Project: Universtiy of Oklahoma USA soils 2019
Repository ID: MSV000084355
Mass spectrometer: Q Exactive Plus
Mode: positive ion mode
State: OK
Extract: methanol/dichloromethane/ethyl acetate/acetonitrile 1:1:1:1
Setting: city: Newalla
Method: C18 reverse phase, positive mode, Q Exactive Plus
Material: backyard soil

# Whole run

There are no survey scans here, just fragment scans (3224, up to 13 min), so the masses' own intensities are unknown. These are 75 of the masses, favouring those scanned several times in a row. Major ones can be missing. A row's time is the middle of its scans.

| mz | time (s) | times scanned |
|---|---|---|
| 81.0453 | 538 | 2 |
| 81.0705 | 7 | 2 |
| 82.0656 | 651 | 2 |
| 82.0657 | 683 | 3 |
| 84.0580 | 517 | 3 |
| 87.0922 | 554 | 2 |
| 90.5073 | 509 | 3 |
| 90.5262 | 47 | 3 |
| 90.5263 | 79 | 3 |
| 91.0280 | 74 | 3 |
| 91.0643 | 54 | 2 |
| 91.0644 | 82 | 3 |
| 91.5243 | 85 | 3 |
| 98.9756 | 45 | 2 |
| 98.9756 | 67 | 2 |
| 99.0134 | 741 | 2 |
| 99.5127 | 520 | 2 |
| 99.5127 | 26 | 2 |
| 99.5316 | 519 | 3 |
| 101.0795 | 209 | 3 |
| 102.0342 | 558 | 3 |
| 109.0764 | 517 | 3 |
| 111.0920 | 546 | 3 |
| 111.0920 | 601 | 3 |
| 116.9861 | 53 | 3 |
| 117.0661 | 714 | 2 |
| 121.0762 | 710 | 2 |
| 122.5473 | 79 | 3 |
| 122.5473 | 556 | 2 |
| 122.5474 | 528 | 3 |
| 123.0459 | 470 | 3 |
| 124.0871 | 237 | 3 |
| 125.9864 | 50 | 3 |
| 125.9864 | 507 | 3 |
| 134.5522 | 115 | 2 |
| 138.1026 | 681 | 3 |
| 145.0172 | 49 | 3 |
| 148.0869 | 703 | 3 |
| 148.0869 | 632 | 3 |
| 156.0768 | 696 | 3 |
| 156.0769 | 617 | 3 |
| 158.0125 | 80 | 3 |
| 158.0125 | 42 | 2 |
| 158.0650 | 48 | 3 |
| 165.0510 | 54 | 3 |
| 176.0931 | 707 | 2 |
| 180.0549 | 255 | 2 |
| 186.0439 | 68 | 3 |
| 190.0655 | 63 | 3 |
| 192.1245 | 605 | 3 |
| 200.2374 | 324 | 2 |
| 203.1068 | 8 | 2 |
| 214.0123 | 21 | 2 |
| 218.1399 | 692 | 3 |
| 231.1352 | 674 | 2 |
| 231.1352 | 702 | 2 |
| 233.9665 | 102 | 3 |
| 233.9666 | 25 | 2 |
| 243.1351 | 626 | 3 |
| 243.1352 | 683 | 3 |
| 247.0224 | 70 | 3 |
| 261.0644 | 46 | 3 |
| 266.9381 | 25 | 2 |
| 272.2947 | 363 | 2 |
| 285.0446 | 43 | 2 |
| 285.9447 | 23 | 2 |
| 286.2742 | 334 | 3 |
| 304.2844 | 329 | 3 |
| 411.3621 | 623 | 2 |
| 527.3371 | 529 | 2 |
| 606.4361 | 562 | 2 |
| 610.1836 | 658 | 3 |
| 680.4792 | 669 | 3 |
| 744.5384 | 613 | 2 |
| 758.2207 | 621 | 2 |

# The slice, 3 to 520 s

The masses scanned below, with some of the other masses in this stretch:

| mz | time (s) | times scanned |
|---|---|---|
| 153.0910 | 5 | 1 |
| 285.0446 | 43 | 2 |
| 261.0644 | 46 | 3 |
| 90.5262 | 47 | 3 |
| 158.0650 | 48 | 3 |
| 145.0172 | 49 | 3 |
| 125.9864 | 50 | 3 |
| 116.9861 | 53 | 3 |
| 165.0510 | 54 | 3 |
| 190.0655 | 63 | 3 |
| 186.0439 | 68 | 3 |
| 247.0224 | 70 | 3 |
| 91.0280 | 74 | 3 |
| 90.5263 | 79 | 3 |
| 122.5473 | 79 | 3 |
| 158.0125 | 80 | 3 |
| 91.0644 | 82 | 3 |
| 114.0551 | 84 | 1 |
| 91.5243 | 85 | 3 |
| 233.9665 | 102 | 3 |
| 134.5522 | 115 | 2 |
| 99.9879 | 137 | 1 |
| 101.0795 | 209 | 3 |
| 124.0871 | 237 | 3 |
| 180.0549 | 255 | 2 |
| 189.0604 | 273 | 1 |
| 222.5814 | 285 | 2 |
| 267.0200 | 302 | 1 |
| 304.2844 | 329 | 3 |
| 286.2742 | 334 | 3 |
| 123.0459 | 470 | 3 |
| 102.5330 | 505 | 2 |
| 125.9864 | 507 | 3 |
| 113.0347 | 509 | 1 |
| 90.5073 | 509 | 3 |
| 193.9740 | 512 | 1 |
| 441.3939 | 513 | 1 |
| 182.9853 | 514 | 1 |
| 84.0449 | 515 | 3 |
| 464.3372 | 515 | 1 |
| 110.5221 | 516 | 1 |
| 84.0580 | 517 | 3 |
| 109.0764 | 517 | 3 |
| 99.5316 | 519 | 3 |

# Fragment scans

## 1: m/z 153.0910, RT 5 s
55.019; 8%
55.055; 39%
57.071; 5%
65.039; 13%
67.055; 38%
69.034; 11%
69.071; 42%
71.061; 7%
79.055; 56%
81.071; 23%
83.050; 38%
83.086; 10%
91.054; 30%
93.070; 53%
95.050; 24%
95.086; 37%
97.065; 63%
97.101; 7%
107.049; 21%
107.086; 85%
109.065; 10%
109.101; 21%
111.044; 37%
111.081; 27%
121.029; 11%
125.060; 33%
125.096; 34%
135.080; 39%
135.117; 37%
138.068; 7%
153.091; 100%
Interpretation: Ion formula C9H13O2+; adduct and structure open. Confidence 1.00.
Peak formulas, by exact mass: 153.091 precursor; 135.080 C9H11O+ loss of H2O; 125.096 C8H13O+ loss of CO; 125.060 C7H9O2+ loss of C2H4; 111.081 C7H11O+ loss of C2H2O; 111.044 C6H7O2+ loss of C3H6; 109.101 C8H13+ loss of CO2; 109.065 C7H9O+ loss of C2H4O; 107.086 C8H11+ loss of CH2O2; 107.049 C7H7O+ loss of C2H6O; 97.101 C7H13+ loss of C2O2; 97.065 C6H9O+ loss of C3H4O; 95.086 C7H11+ loss of C2H2O2; 95.050 C6H7O+ loss of C3H6O; 93.070 C7H9+ loss of C2H4O2; 91.054 C7H7+ loss of C2H6O2; 83.086 C6H11+ loss of C3H2O2; 83.050 C5H7O+ loss of C4H6O; 81.071 C6H9+ loss of C3H4O2; 79.055 C6H7+ loss of C3H6O2; 69.071 C5H9+ loss of C4H4O2; 69.034 C4H5O+ loss of C5H8O; 67.055 C5H7+ loss of C4H6O2; 65.039 C5H5+ loss of C4H8O2; 57.071 C4H9+ loss of C5H4O2; 55.055 C4H7+ loss of C5H6O2; 55.019 C3H3O+ loss of C6H10O

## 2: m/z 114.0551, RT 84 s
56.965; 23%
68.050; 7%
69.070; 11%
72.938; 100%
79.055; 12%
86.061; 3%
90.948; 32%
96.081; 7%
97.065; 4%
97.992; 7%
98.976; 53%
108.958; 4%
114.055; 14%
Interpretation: Tentative composition C5H8NO2+. Some main peaks are unassigned, so the spectrum may be mixed.

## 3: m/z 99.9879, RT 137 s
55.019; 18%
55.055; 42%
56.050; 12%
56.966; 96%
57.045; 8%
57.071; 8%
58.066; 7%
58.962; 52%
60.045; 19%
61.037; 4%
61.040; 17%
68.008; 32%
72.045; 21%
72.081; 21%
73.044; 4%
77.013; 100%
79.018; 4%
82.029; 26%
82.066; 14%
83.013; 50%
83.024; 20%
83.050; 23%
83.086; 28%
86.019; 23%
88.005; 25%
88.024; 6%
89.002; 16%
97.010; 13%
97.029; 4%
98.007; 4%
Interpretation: Not annotated.

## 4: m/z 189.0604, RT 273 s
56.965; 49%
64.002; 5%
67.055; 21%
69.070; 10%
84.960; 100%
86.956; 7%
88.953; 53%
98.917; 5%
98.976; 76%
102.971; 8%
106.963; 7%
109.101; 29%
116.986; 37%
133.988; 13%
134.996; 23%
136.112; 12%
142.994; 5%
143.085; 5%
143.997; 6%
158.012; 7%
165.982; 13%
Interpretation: Low-mass fragments fit 69.070 C5H9+, 67.055 C5H7+.

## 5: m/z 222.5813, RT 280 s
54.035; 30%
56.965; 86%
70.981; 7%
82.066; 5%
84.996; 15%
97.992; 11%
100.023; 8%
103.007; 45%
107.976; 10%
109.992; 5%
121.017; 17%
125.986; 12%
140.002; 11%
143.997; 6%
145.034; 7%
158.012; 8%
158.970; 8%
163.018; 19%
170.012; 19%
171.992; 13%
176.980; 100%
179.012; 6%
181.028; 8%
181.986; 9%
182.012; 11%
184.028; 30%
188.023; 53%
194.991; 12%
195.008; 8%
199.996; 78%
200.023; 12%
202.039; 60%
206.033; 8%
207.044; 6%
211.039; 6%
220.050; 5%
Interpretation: Unknown.

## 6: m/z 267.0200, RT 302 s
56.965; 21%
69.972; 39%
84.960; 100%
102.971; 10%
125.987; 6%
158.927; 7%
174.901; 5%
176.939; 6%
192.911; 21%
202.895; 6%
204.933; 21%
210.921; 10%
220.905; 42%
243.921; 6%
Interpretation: Likely inorganic or metal-containing ion. Confidence 0.80.

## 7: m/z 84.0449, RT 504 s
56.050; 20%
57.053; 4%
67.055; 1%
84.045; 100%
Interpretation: C4H6NO+; most likely C4H5NO as [M+H]+. No structure assigned. Confidence 0.71.
Peak formulas, by exact mass: 84.045 precursor; 56.050 C3H6N+ loss of CO

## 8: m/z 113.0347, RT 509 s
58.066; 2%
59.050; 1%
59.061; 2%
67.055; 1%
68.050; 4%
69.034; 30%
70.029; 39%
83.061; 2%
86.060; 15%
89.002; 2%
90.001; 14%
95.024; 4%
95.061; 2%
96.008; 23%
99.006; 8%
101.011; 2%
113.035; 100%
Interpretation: Tentatively Uracil, O=c1cc[nH]c(=O)[nH]1 (C4H4N2O2, [M+H]+).

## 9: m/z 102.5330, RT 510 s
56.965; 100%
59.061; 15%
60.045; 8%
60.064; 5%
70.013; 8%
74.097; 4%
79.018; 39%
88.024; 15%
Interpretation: No annotation.

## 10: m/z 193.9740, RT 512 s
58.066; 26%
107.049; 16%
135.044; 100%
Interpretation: No confident match or formula.

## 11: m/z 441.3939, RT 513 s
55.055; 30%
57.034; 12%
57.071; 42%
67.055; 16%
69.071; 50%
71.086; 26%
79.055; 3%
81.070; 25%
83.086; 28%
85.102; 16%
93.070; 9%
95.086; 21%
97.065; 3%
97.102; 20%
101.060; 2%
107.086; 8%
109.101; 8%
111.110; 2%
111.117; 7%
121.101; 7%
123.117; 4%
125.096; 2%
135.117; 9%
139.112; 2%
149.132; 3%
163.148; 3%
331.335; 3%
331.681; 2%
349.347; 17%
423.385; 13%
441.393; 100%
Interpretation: A weak lead: MG 24:1, C27H52O4, [M+H]+. Confidence 0.59.
Peak formulas, by exact mass: 441.393 precursor; 423.385 C27H51O3+ loss of H2O; 349.347 C24H45O+ loss of C3H8O3; 331.335 C24H43+; 163.148 C12H19+; 149.132 C11H17+; 139.112 C9H15O+; 135.117 C10H15+; 125.096 C8H13O+; 123.117 C9H15+; 121.101 C9H13+; 111.117 C8H15+; 109.101 C8H13+; 107.086 C8H11+; 97.102 C7H13+; 97.065 C6H9O+; 95.086 C7H11+; 93.070 C7H9+; 85.102 C6H13+; 83.086 C6H11+; 81.070 C6H9+; 79.055 C6H7+; 71.086 C5H11+; 69.071 C5H9+; 67.055 C5H7+; 57.071 C4H9+; 57.034 C3H5O+; 55.055 C4H7+

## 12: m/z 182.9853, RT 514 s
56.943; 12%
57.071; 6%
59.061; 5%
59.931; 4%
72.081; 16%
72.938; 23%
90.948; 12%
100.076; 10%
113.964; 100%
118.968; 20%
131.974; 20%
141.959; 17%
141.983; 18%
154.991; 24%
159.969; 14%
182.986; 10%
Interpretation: Likely inorganic or metal-containing ion. Confidence 0.80.

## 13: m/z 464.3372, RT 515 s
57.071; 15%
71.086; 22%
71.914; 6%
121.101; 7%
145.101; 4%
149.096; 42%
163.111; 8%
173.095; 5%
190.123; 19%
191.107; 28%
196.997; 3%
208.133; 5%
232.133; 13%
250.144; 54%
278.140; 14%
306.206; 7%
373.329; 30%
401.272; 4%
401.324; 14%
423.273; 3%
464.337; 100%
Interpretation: Tentative composition C27H46NO5+. Confidence 0.81.
Peak formulas, by exact mass: 464.337 precursor; 306.206 C18H28NO3+; 278.140 C15H20NO4+; 250.144 C14H20NO3+; 232.133 C14H18NO2+; 208.133 C12H18NO2+; 191.107 C12H15O2+; 190.123 C12H16NO+; 163.111 C11H15O+; 149.096 C10H13O+; 145.101 C11H13+; 121.101 C9H13+; 71.086 C5H11+; 57.071 C4H9+

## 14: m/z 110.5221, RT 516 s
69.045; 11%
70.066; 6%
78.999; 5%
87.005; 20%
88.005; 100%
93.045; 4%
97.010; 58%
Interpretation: No confident match or formula.

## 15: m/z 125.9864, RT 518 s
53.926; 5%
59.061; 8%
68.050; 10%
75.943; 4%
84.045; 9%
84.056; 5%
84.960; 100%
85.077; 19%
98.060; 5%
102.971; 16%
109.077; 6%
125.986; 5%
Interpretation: Likely inorganic or metal-containing ion. This scan alone may not settle the call. Confidence 0.78.

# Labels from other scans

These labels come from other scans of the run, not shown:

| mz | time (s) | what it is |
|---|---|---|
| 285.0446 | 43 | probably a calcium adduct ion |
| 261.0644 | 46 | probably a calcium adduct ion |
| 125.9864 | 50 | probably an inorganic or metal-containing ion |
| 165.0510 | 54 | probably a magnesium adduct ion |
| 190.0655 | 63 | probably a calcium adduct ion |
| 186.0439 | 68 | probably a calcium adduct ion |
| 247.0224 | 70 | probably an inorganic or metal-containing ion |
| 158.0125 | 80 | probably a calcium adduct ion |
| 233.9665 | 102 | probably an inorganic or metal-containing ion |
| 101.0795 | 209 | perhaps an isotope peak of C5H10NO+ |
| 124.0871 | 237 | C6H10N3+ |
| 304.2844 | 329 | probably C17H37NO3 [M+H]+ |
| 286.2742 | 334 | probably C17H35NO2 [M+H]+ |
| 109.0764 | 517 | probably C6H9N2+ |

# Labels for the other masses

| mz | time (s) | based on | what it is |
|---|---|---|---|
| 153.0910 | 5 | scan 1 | C9H13O2+ |
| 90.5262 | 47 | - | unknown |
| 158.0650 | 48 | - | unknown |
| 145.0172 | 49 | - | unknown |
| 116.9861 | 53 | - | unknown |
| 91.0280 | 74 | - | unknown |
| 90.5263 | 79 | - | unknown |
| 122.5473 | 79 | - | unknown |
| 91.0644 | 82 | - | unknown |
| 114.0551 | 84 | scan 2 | tentatively C5H8NO2+ (the spectrum may be mixed) |
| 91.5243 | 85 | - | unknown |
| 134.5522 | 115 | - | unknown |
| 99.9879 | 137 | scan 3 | unknown |
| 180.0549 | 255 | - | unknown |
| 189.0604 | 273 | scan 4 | unknown |
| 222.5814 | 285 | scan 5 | unknown |
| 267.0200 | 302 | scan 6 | probably an inorganic or metal-containing ion |
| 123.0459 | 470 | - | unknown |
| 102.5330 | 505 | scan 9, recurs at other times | unknown (perhaps background, or a peak's tail) |
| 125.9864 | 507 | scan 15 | probably an inorganic or metal-containing ion |
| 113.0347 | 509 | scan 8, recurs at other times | tentatively Uracil, C4H4N2O2 [M+H]+ (perhaps background, or a peak's tail) |
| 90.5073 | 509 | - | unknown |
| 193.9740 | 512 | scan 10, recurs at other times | unknown (perhaps background, or a peak's tail) |
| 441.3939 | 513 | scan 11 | tentatively MG 24:1, C27H52O4 [M+H]+ |
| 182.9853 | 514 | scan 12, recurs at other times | probably an inorganic or metal-containing ion (perhaps background, or a peak's tail) |
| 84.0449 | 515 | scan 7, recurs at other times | probably C4H5NO [M+H]+ (perhaps background, or a peak's tail) |
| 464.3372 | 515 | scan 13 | tentatively C27H46NO5+ |
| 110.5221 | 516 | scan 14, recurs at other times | unknown (perhaps background, or a peak's tail) |
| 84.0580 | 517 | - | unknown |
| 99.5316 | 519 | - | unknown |